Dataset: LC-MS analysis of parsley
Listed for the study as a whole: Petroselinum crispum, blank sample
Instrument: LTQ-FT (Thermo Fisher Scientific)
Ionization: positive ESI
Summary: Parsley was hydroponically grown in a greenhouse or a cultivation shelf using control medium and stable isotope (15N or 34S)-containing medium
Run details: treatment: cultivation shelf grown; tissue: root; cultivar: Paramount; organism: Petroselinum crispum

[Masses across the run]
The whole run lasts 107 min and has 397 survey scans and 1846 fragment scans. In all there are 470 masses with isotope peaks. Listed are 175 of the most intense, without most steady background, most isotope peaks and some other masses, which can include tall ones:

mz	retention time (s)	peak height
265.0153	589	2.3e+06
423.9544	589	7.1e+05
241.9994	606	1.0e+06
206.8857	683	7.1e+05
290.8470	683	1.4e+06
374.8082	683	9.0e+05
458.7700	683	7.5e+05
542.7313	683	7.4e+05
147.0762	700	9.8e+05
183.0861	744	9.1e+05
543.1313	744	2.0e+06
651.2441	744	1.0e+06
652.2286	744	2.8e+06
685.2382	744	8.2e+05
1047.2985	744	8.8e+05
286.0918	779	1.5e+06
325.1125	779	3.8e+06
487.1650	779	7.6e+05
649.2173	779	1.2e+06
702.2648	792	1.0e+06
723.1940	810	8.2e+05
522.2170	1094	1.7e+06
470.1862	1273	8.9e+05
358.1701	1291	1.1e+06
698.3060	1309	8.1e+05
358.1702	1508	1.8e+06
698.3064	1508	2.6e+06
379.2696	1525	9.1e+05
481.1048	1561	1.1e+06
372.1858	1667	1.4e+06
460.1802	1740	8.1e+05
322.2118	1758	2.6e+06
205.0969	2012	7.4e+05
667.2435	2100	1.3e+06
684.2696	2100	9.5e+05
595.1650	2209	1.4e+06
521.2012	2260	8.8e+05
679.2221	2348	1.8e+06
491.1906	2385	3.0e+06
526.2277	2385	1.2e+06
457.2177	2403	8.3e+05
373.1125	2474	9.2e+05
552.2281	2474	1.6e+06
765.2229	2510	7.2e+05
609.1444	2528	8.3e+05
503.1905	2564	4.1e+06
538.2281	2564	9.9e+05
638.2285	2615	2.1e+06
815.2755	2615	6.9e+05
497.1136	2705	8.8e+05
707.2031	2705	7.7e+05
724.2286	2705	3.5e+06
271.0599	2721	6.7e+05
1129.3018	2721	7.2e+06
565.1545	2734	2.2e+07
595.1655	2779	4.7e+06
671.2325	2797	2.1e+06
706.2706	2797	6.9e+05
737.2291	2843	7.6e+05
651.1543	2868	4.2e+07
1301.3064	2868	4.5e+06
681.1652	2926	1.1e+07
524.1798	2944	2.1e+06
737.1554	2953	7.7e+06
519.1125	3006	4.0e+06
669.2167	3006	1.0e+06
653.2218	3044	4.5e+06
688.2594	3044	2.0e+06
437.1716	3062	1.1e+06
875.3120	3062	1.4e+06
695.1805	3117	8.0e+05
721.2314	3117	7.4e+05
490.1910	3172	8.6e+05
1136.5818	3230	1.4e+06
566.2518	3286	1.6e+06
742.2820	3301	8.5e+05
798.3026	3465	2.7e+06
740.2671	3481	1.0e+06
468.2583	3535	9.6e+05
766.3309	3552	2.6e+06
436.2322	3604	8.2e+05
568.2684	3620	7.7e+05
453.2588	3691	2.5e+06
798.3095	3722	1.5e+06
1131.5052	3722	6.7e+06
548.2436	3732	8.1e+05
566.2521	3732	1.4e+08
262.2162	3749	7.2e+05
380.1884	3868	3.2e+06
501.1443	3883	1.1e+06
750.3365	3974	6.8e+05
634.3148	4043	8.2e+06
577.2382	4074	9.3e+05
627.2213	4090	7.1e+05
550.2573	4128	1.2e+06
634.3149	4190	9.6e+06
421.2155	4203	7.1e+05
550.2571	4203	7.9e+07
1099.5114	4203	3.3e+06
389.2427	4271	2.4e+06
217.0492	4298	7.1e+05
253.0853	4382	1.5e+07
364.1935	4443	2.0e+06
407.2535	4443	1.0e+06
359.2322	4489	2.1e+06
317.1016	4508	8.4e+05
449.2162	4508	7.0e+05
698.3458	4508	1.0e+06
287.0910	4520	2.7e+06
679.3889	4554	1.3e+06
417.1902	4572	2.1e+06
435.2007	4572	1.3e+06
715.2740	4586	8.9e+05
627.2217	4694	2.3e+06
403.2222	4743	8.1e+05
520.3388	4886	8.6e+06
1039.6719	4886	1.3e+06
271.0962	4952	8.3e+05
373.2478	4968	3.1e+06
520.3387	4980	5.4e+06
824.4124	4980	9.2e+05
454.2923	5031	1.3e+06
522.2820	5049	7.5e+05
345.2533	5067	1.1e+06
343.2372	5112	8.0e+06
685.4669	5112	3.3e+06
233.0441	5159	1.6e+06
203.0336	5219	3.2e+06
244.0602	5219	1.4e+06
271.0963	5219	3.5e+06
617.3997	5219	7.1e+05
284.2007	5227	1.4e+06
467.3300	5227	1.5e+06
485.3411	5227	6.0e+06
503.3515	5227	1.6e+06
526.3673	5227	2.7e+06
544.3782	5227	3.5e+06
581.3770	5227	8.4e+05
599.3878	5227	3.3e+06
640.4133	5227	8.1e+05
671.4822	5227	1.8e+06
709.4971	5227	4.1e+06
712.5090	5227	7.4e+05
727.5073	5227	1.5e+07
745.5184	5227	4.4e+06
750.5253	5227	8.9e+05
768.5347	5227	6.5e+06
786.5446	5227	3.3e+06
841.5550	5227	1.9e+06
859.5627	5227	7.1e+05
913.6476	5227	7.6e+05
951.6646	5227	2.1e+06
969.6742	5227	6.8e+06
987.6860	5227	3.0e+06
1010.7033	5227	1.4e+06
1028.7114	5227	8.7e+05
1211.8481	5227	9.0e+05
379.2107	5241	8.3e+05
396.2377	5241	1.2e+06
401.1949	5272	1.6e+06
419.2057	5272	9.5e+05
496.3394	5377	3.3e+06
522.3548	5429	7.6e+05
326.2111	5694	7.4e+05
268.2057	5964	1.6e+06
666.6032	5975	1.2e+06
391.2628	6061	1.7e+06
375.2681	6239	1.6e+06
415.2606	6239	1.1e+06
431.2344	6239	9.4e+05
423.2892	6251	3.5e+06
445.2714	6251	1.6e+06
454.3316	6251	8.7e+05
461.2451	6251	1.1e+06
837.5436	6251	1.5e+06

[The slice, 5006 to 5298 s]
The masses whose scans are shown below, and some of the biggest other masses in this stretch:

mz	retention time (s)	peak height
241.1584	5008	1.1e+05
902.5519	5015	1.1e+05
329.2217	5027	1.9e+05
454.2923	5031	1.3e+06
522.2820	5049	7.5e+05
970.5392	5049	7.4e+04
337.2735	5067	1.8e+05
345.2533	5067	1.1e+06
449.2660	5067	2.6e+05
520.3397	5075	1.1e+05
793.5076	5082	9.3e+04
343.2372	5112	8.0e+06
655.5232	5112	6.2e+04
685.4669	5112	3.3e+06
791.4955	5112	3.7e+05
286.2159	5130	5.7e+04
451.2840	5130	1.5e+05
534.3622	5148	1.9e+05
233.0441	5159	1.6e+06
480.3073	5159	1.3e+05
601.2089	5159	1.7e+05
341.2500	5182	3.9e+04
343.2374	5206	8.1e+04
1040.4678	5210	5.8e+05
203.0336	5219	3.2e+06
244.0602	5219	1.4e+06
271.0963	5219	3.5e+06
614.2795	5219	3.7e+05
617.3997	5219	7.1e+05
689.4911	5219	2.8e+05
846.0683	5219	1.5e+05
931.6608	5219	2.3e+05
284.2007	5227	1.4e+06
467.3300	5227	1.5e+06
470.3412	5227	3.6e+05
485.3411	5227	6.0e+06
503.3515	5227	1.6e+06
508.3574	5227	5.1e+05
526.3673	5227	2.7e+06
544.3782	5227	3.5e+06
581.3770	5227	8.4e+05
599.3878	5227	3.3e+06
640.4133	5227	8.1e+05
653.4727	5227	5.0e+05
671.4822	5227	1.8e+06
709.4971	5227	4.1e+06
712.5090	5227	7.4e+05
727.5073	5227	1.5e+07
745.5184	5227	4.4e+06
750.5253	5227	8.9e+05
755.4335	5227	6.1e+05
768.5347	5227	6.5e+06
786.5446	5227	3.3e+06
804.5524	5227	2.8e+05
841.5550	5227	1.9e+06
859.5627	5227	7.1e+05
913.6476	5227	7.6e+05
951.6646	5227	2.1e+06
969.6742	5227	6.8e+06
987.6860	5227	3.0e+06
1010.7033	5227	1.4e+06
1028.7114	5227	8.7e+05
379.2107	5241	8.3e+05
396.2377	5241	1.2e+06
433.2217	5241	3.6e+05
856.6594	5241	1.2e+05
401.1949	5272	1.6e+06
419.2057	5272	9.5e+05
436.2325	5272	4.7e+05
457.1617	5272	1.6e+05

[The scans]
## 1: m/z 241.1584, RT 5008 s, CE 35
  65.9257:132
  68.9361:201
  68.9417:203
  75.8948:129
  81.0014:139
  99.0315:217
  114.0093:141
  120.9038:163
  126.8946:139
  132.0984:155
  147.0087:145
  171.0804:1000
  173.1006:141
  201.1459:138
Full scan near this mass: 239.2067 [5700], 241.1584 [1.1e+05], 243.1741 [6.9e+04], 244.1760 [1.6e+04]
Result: Best ion formula, uncertain: C17H21O+. Much of the strong signal is not assigned to this ion.

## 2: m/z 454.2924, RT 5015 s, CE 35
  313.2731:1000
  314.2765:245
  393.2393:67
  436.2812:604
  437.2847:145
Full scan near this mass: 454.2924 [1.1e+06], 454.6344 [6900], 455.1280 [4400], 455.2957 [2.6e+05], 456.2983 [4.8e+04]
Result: Level 3: LPE 16:0 | C21H44NO7P | [M+H]+.
Peak formulas, by exact mass: 313.2731 C19H37O3+; 393.2393 C19H38O6P+; 436.2812 C21H43NO6P+

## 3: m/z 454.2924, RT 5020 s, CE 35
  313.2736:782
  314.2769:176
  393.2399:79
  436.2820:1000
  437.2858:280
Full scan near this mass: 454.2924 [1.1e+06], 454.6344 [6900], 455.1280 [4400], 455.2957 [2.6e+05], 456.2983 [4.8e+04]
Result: Lipid: LPE 16:0 (C21H44NO7P, [M+H]+).
Peak formulas, by exact mass: 313.2736 C19H37O3+; 393.2399 C19H38O6P+; 436.2820 C21H43NO6P+

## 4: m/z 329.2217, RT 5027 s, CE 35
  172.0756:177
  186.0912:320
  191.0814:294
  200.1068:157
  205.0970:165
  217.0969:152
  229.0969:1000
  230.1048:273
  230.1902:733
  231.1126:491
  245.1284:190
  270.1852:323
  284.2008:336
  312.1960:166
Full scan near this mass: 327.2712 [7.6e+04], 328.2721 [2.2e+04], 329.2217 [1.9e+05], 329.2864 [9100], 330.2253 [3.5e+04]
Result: Best ion formula, uncertain: C20H29N2O2+. (p = 0.83).
Peak formulas, by exact mass: 172.0756 C11H10NO+; 186.0912 C12H12NO+; 191.0814 C10H11N2O2+; 200.1068 C13H14NO+; 205.0970 C11H13N2O2+; 217.0969 C12H13N2O2+; 229.0969 C13H13N2O2+; 230.1048 C13H14N2O2+•; 230.1902 C16H24N+; 231.1126 C13H15N2O2+; 245.1284 C14H17N2O2+; 270.1852 C18H24NO+; 284.2008 C19H26NO+; 312.1960 C20H26NO2+

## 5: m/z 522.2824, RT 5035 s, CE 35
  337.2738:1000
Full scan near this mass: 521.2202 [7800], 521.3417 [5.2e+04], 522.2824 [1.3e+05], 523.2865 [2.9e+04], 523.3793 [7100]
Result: Best ion formula, uncertain: C24H45NO9P+. (p = 0.66).
Peak formulas, by exact mass: 337.2738 C21H37O3+

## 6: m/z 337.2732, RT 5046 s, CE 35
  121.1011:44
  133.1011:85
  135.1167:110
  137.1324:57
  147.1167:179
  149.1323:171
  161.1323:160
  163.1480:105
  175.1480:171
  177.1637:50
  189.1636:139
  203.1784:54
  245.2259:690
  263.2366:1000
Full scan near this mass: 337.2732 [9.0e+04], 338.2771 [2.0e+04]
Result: The ion is C21H37O3+. (p = 1.00). Likely class: Fatty Acyls.
Peak formulas, by exact mass: 121.1011 C9H13+; 133.1011 C10H13+; 135.1167 C10H15+; 137.1324 C10H17+; 147.1167 C11H15+; 149.1323 C11H17+; 161.1323 C12H17+; 163.1480 C12H19+; 175.1480 C13H19+; 177.1637 C13H21+; 189.1636 C14H21+; 245.2259 C18H29+; 263.2366 C18H31O+

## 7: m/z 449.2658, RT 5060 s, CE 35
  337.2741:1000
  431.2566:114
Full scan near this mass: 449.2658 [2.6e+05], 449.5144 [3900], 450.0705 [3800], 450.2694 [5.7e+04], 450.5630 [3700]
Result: Tentatively CCCCCC=CCC=CCCCCCCCC(=O)OCC(O)COP(=O)(O)OC or a related isomer (C22H41O7P, [M+H]+). (p = 0.51). Likely class: Glycerophospholipids.
Peak formulas, by exact mass: 337.2741 C21H37O3+; 431.2566 C22H40O6P+

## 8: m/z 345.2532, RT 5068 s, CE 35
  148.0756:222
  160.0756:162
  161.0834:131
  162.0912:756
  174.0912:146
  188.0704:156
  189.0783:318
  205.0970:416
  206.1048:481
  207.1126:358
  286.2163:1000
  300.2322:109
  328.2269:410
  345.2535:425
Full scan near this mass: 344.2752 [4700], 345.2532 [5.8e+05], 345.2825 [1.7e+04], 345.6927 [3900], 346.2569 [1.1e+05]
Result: Ion C21H33N2O2+, likely [M+H]+ of C21H32N2O2; structure open. (p = 0.86).
Peak formulas, by exact mass: 148.0756 C9H10NO+; 160.0756 C10H10NO+; 161.0834 C10H11NO+•; 162.0912 C10H12NO+; 174.0912 C11H12NO+; 188.0704 C11H10NO2+; 189.0783 C11H11NO2+•; 205.0970 C11H13N2O2+; 206.1048 C11H14N2O2+•; 207.1126 C11H15N2O2+; 286.2163 C19H28NO+; 300.2322 C20H30NO+; 328.2269 C21H30NO2+; 345.2535 precursor

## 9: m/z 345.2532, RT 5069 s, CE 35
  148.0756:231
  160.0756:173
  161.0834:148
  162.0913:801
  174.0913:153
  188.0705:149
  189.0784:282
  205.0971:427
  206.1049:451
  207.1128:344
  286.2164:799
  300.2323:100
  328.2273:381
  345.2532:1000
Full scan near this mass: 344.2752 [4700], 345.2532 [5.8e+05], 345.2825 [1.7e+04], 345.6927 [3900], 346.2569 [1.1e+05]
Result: Ion C21H33N2O2+, likely [M+H]+ of C21H32N2O2; structure open. (p = 0.86).
Peak formulas, by exact mass: 148.0756 C9H10NO+; 160.0756 C10H10NO+; 161.0834 C10H11NO+•; 162.0913 C10H12NO+; 174.0913 C11H12NO+; 188.0705 C11H10NO2+; 189.0784 C11H11NO2+•; 205.0971 C11H13N2O2+; 206.1049 C11H14N2O2+•; 207.1128 C11H15N2O2+; 286.2164 C19H28NO+; 300.2323 C20H30NO+; 328.2273 C21H30NO2+; 345.2532 precursor

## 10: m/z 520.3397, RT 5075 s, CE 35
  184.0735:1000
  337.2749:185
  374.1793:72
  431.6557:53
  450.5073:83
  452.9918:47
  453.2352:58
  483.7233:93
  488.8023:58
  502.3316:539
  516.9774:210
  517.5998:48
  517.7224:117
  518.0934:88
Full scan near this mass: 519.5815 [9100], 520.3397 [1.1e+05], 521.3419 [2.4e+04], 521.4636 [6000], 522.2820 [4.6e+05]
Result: Probably LPC 18:2, C26H50NO7P, as [M+H]+. (p = 0.74).
Peak formulas, by exact mass: 184.0735 C5H15NO4P+; 337.2749 C21H37O3+; 502.3316 C26H49NO6P+

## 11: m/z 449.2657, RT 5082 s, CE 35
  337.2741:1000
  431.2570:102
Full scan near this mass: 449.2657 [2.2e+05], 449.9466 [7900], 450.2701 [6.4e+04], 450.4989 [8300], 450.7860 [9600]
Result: Tentatively CCCCCC=CCC=CCCCCCCCC(=O)OCC(O)COP(=O)(O)OC or a related isomer (C22H41O7P, [M+H]+). (p = 0.51). Likely class: Glycerophospholipids.
Peak formulas, by exact mass: 337.2741 C21H37O3+; 431.2570 C22H40O6P+

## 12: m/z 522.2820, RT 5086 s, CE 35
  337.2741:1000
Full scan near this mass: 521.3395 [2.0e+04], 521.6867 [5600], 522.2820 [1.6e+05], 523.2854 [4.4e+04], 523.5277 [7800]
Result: Best ion formula, uncertain: C24H45NO9P+. (p = 0.66).
Peak formulas, by exact mass: 337.2741 C21H37O3+

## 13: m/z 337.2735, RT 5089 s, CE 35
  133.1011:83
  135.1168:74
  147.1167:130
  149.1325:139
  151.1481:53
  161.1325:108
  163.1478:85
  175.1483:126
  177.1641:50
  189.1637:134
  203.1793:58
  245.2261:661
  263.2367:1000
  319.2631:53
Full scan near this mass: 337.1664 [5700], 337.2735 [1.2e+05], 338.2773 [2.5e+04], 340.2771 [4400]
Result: This mass peaks at the same time as that of scan 7, which has this ion among its fragments, so it may be a piece formed before the scan. Going by this scan only: The ion is C21H37O3+. (p = 1.00).
Peak formulas, by exact mass: 133.1011 C10H13+; 135.1168 C10H15+; 147.1167 C11H15+; 149.1325 C11H17+; 151.1481 C11H19+; 161.1325 C12H17+; 163.1478 C12H19+; 175.1483 C13H19+; 177.1641 C13H21+; 189.1637 C14H21+; 203.1793 C15H23+; 245.2261 C18H29+; 263.2367 C18H31O+; 319.2631 C21H35O2+

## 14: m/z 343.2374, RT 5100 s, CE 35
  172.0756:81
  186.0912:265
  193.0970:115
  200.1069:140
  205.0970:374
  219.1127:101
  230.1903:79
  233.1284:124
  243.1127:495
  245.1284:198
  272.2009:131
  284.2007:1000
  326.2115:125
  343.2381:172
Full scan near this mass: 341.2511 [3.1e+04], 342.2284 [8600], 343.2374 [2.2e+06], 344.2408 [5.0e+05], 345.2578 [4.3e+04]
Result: Ion C21H31N2O2+, likely [M+H]+ of C21H30N2O2; structure open. (p = 0.74).
Peak formulas, by exact mass: 172.0756 C11H10NO+; 186.0912 C12H12NO+; 193.0970 C10H13N2O2+; 200.1069 C13H14NO+; 205.0970 C11H13N2O2+; 219.1127 C12H15N2O2+; 230.1903 C16H24N+; 233.1284 C13H17N2O2+; 243.1127 C14H15N2O2+; 245.1284 C14H17N2O2+; 272.2009 C18H26NO+; 284.2007 C19H26NO+; 326.2115 C21H28NO2+; 343.2381 precursor

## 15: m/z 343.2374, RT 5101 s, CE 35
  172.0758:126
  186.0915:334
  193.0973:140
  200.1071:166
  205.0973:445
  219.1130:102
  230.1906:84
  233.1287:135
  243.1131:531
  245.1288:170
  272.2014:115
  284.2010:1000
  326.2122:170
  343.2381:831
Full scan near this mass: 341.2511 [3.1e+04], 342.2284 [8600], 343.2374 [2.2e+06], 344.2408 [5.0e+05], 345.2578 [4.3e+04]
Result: Ion C21H31N2O2+, likely [M+H]+ of C21H30N2O2; structure open. (p = 0.74).
Peak formulas, by exact mass: 172.0758 C11H10NO+; 186.0915 C12H12NO+; 193.0973 C10H13N2O2+; 200.1071 C13H14NO+; 205.0973 C11H13N2O2+; 219.1130 C12H15N2O2+; 230.1906 C16H24N+; 233.1287 C13H17N2O2+; 243.1131 C14H15N2O2+; 245.1288 C14H17N2O2+; 272.2014 C18H26NO+; 284.2010 C19H26NO+; 326.2122 C21H28NO2+; 343.2381 precursor

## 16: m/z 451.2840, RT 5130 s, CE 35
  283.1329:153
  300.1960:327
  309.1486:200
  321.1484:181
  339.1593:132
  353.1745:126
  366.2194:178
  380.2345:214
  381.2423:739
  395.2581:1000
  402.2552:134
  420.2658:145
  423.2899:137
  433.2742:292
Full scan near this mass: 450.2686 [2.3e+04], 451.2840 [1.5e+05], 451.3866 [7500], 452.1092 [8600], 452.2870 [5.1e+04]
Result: Best ion formula, uncertain: C29H39O4+. (p = 0.81).
Peak formulas, by exact mass: 283.1329 C18H19O3+; 309.1486 C20H21O3+; 321.1484 C21H21O3+; 339.1593 C21H23O4+; 353.1745 C22H25O4+; 366.2194 C24H30O3+•; 380.2345 C25H32O3+•; 381.2423 C25H33O3+; 395.2581 C26H35O3+; 402.2552 C28H34O2+•; 420.2658 C28H36O3+•; 423.2899 C28H39O3+; 433.2742 C29H37O3+

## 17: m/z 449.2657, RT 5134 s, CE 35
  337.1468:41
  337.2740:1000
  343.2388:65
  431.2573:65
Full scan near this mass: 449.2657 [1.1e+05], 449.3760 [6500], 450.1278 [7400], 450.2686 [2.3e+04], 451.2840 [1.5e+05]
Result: Tentatively CCCCCC=CCC=CCCCCCCCC(=O)OCC(O)COP(=O)(O)OC or a related isomer (C22H41O7P, [M+H]+). (p = 0.51). Likely class: Glycerophospholipids.
Peak formulas, by exact mass: 337.2740 C21H37O3+; 343.2388 C19H36O3P+; 431.2573 C22H40O6P+

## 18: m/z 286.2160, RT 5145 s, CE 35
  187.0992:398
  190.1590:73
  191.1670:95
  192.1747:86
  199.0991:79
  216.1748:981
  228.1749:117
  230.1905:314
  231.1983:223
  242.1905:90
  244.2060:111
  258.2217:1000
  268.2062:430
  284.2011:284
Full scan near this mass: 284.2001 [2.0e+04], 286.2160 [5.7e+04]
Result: The ion is C19H28NO+. (p = 0.97).
Peak formulas, by exact mass: 187.0992 C12H13NO+•; 190.1590 C13H20N+; 192.1747 C13H22N+; 216.1748 C15H22N+; 228.1749 C16H22N+; 230.1905 C16H24N+; 231.1983 C16H25N+•; 242.1905 C17H24N+; 244.2060 C17H26N+; 258.2217 C18H28N+; 268.2062 C19H26N+

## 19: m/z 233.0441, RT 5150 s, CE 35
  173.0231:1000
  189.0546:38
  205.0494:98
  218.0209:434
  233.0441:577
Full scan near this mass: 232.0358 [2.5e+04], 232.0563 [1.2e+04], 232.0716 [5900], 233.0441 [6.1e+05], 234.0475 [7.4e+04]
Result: Ion C12H9O5+, likely [M+H]+ of C12H8O5; structure open. (p = 0.98). Likely class: Coumarins and derivatives.
Candidates for C12H8O5 [M+H]+, with the chance of each: 16% COc1c2c(cc3ccc(=O)oc13)C1OC1O2; 8% 8-Hydroxybergapten, COc1c2ccoc2c(O)c2oc(=O)ccc12; 4% 5-Hydroxyxanthotoxin, COc1c2occc2c(O)c2ccc(=O)oc12; 72% other
Peak formulas, by exact mass: 205.0494 C11H9O4+; 218.0209 C11H6O5+•; 233.0441 precursor

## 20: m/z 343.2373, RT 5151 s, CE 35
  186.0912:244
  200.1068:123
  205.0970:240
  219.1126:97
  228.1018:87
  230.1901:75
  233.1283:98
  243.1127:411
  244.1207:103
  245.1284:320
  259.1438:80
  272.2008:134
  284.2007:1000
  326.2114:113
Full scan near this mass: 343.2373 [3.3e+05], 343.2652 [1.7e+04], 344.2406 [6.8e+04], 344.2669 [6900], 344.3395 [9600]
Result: Ion C21H31N2O2+, likely [M+H]+ of C21H30N2O2; structure open. (p = 0.74).
Peak formulas, by exact mass: 186.0912 C12H12NO+; 200.1068 C13H14NO+; 205.0970 C11H13N2O2+; 219.1126 C12H15N2O2+; 228.1018 C14H14NO2+; 230.1901 C16H24N+; 233.1283 C13H17N2O2+; 243.1127 C14H15N2O2+; 244.1207 C14H16N2O2+•; 245.1284 C14H17N2O2+; 259.1438 C15H19N2O2+; 272.2008 C18H26NO+; 284.2007 C19H26NO+; 326.2114 C21H28NO2+

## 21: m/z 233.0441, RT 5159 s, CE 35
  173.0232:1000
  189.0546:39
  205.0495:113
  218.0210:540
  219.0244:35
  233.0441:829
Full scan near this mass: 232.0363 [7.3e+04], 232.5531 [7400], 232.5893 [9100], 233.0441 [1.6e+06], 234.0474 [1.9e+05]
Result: The ion is C12H9O5+. (p = 1.00). Likely class: Coumarins and derivatives.
Peak formulas, by exact mass: 205.0495 C11H9O4+; 218.0210 C11H6O5+•; 233.0441 precursor

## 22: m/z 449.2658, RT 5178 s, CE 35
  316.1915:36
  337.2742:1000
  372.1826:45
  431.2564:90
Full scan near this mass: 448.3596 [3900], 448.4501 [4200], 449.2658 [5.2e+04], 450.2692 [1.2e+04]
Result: Tentatively CCCCCC=CCC=CCCCCCCCC(=O)OCC(O)COP(=O)(O)OC or a related isomer (C22H41O7P, [M+H]+). (p = 0.69). Likely class: Glycerophospholipids.
Peak formulas, by exact mass: 337.2742 C21H37O3+; 431.2564 C22H40O6P+

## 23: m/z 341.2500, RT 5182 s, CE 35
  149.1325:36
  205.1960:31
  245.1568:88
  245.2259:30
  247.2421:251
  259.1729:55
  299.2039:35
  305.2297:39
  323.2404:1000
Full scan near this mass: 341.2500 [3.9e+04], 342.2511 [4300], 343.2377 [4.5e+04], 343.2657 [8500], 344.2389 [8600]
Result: Ion C20H37O2S+, likely [M+H]+ of C20H36O2S; structure open. (p = 0.74).
Candidates for C20H36O2S [M+H]+, with the chance of each: 18% 2-[(9Z,12Z)-octadeca-9,12-dienyl]sulfanylacetic acid, CCCCCC=CCC=CCCCCCCCCSCC(=O)O; 82% other
Peak formulas, by exact mass: 245.1568 C13H25O2S+; 247.2421 C18H31+; 259.1729 C14H27O2S+; 323.2404 C20H35OS+

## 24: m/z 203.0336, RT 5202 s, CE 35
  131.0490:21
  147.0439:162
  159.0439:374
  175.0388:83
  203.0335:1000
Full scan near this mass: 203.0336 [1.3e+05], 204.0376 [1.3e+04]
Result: Ion C11H7O4+, likely [M+H]+ of C11H6O4; structure open. (p = 1.00). Likely class: Coumarins and derivatives.
Peak formulas, by exact mass: 131.0490 C9H7O+; 147.0439 C9H7O2+; 159.0439 C10H7O2+; 175.0388 C10H7O3+; 203.0335 precursor

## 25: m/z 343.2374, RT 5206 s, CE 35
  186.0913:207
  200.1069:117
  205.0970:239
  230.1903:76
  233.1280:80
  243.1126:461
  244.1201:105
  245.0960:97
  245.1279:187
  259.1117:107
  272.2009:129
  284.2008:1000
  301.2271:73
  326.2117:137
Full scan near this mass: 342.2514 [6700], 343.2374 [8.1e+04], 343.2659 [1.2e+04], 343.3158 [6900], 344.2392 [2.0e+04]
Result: Ion C21H31N2O2+, likely [M+H]+ of C21H30N2O2; structure open. (p = 0.74).
Peak formulas, by exact mass: 186.0913 C12H12NO+; 200.1069 C13H14NO+; 205.0970 C11H13N2O2+; 230.1903 C16H24N+; 233.1280 C13H17N2O2+; 243.1126 C14H15N2O2+; 244.1201 C14H16N2O2+•; 245.1279 C14H17N2O2+; 272.2009 C18H26NO+; 284.2008 C19H26NO+; 301.2271 C19H29N2O+; 326.2117 C21H28NO2+

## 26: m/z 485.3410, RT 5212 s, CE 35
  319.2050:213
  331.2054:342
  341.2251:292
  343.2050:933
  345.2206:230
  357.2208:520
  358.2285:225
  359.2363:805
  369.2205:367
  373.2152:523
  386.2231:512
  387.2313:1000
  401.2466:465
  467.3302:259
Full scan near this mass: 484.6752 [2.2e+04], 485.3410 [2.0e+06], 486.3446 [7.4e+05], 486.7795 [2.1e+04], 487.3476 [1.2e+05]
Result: Formula only (level 4): ion C34H45O2+; adduct uncertain.
Peak formulas, by exact mass: 319.2050 C23H27O+; 331.2054 C24H27O+; 341.2251 C26H29+; 343.2050 C25H27O+; 345.2206 C25H29O+; 357.2208 C26H29O+; 358.2285 C26H30O+•; 359.2363 C26H31O+; 369.2205 C27H29O+; 373.2152 C26H29O2+; 386.2231 C27H30O2+•; 387.2313 C27H31O2+; 401.2466 C28H33O2+; 467.3302 C34H43O+

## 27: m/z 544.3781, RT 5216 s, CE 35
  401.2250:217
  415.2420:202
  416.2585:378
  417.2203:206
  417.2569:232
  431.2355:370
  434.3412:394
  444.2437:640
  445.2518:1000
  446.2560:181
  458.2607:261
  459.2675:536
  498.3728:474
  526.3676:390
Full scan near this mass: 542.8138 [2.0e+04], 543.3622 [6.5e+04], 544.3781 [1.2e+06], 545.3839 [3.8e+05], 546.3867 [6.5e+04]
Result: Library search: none. No formula scored well. Losses from the precursor: H2O to 526.3676, CH2O2 to 498.3728.

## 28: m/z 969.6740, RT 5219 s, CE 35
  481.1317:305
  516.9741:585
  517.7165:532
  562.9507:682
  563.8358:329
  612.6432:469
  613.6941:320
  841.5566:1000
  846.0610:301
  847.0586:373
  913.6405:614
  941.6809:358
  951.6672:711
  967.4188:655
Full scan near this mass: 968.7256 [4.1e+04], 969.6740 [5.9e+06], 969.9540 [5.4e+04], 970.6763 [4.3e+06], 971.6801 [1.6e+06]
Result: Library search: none. No formula scored well. Losses from the precursor: H2O to 951.6672, CO to 941.6809.

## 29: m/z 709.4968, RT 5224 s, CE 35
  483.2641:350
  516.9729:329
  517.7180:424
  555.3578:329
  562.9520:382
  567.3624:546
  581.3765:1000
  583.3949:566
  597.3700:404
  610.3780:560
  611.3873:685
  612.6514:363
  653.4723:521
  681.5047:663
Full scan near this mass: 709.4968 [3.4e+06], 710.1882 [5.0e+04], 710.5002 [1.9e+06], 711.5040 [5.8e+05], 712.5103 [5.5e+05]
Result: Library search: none. Candidate ion formulas, none certain: C51H65O2+, score 0.09.

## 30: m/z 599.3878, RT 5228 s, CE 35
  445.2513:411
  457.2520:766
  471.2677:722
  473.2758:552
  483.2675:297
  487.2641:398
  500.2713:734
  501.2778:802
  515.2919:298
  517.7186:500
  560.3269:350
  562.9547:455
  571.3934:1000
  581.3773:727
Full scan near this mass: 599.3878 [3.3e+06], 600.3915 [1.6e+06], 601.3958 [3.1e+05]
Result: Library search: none. Candidate ion formulas, none certain: C43H51O2+, score 0.78. If right, neutral C43H50O2, [M+H]+. If C43H51O2+: assigned product ions: 581.3773 C43H49O+, 571.3934 C42H51O+, 501.2778 C36H37O2+, 487.2641 C35H35O2+, 483.2675 C36H35O+, 471.2677 C35H35O+, 457.2520 C34H33O+, 445.2513 C33H33O+. Losses from the precursor: H2O to 581.3773, CO to 571.3934.

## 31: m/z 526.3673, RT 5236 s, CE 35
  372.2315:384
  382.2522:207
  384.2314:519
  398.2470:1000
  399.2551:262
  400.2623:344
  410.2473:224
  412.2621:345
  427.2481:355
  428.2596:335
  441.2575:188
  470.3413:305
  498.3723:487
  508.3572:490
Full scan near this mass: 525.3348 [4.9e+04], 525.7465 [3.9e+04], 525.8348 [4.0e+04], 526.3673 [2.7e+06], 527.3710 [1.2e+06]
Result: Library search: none. Candidate ion formulas, none certain: C36H48NO2+, score 0.88. If C36H48NO2+: assigned ions: 508.3572 C36H46NO+, 498.3723 C35H48NO+, 470.3413 C33H44NO+, 428.2596 C29H34NO2+, 412.2621 C29H34NO+, 410.2473 C29H32NO+, 400.2623 C28H34NO+, 398.2470 C28H32NO+, 384.2314 C27H30NO+, 382.2522 C28H32N+, 372.2315 C26H30NO+. Losses from the precursor: H2O to 508.3572, CO to 498.3723.

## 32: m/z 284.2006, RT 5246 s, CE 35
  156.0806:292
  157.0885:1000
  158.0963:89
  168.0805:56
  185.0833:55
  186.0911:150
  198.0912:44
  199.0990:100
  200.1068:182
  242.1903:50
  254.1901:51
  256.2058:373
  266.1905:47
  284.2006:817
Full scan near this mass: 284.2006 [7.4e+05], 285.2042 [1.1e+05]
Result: The ion is C19H26NO+. (p = 0.94).
Peak formulas, by exact mass: 156.0806 C11H10N+; 157.0885 C11H11N+•; 158.0963 C11H12N+; 168.0805 C12H10N+; 186.0911 C12H12NO+; 198.0912 C13H12NO+; 199.0990 C13H13NO+•; 200.1068 C13H14NO+; 242.1903 C17H24N+; 254.1901 C18H24N+; 256.2058 C18H26N+; 266.1905 C19H24N+; 284.2006 precursor

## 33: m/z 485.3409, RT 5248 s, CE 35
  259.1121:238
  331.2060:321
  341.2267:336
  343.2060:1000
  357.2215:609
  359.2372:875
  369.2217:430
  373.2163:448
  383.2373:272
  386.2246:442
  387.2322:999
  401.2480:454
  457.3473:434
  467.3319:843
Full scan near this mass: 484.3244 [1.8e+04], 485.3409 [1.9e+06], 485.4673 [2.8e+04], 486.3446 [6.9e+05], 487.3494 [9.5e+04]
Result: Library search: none. Candidate ion formulas, none certain: C34H45O2+, score 0.84; C26H49N2O4S+, score 0.15. If C34H45O2+: assigned ions: 467.3319 C34H43O+, 457.3473 C33H45O+, 401.2480 C28H33O2+, 387.2322 C27H31O2+, 383.2373 C28H31O+, 373.2163 C26H29O2+, 369.2217 C27H29O+, 359.2372 C26H31O+, 357.2215 C26H29O+, 343.2060 C25H27O+, 341.2267 C26H29+, 331.2060 C24H27O+, 259.1121 C19H15O+. Losses from the precursor: H2O to 467.3319, CO to 457.3473.

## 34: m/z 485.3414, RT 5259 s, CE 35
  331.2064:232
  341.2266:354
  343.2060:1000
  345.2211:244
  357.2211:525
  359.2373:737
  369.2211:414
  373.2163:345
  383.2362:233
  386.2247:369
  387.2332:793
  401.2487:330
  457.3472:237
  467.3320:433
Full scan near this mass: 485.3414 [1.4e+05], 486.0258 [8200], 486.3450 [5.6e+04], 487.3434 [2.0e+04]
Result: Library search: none. Candidate ion formulas, none certain: C34H45O2+, score 0.89. If C34H45O2+: peaks explained: 467.3320 C34H43O+, 457.3472 C33H45O+, 401.2487 C28H33O2+, 387.2332 C27H31O2+, 383.2362 C28H31O+, 373.2163 C26H29O2+, 369.2211 C27H29O+, 359.2373 C26H31O+, 357.2211 C26H29O+, 345.2211 C25H29O+, 343.2060 C25H27O+, 341.2266 C26H29+, 331.2064 C24H27O+. Losses from the precursor: H2O to 467.3320, CO to 457.3472.

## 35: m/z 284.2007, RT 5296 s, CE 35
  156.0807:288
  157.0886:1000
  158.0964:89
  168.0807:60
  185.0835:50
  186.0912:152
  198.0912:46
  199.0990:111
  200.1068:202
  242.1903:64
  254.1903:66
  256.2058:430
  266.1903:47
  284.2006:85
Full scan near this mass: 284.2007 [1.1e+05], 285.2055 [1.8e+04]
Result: The ion is C19H26NO+. (p = 0.94).
Peak formulas, by exact mass: 156.0807 C11H10N+; 157.0886 C11H11N+•; 158.0964 C11H12N+; 168.0807 C12H10N+; 186.0912 C12H12NO+; 198.0912 C13H12NO+; 199.0990 C13H13NO+•; 200.1068 C13H14NO+; 242.1903 C17H24N+; 254.1903 C18H24N+; 256.2058 C18H26N+; 266.1903 C19H24N+; 284.2006 precursor

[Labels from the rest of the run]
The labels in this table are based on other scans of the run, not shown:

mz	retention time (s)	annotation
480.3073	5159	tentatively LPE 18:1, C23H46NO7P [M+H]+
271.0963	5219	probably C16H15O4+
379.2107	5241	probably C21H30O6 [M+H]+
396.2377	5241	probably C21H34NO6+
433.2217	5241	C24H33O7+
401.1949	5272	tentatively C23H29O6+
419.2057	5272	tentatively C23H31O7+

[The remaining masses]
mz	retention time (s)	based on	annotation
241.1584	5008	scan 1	tentatively C17H21O+ (the spectrum may be mixed)
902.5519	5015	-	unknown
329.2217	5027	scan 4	tentatively C20H29N2O2+
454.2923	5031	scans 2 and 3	LPE 16:0, C21H44NO7P [M+H]+
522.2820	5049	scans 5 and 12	tentatively C24H45NO9P+
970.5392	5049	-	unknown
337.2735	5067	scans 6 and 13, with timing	C21H37O3+, probably an in-source fragment of the molecule that gives 449.2660 (tentatively CCCCCC=CCC=CCCCCCCCC(=O)OCC(O)COP(=O)(O)OC or an isomer)
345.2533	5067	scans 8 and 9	probably C21H32N2O2 [M+H]+
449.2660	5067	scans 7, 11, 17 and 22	tentatively CCCCCC=CCC=CCCCCCCCC(=O)OCC(O)COP(=O)(O)OC or an isomer, C22H41O7P [M+H]+
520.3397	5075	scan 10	likely LPC 18:2, C26H50NO7P [M+H]+
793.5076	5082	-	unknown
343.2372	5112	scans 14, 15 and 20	probably C21H30N2O2 [M+H]+
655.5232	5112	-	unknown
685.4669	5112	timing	probably [2M+H]+ of the molecule that gives 343.2372 (C21H30N2O2)
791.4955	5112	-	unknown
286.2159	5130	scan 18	C19H28NO+
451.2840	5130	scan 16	tentatively C29H39O4+
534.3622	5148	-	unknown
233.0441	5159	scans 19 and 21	probably C12H8O5 [M+H]+
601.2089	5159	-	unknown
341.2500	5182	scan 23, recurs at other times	probably C20H36O2S [M+H]+ (perhaps background, or a peak's tail)
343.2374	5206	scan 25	probably C21H30N2O2 [M+H]+
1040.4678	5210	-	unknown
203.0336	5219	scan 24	probably C11H6O4 [M+H]+
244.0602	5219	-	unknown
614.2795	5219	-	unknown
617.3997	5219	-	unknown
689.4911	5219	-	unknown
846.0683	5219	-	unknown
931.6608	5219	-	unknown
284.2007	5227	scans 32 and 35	C19H26NO+
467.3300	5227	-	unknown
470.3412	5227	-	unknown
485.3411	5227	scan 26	C34H45O2+
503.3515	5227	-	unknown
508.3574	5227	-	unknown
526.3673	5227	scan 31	unknown
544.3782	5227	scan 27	unknown
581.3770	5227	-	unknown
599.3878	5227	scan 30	unknown
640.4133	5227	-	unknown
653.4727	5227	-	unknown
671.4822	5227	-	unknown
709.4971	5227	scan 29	unknown
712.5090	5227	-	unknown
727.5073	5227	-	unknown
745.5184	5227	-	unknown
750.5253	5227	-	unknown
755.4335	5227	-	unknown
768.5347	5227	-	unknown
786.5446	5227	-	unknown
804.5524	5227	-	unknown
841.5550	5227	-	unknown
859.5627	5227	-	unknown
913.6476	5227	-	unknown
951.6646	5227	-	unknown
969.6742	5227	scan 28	unknown
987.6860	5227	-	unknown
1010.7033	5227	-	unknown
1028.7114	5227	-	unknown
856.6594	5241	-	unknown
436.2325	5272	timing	probably [M+NH4]+ of the molecule that gives 419.2057 (tentatively C23H30O7)
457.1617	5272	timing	probably [M+K]+ of the molecule that gives 419.2057 (tentatively C23H30O7)

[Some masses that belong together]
- At 5067 s, 2 masses probably come from one molecule, tentatively CCCCCC=CCC=CCCCCCCCC(=O)OCC(O)COP(=O)(O)OC or an isomer (C22H41O7P): 449.2660 [M+H]+ and 337.2735 fragment.
- At 5112 s, 2 masses probably come from one molecule, C21H30N2O2: 343.2372 [M+H]+ and 685.4669 [2M+H]+.
- At 5272 s, 3 masses probably come from one molecule, C23H30O7: 419.2057 [M+H]+, 436.2325 [M+NH4]+ and 457.1617 [M+K]+.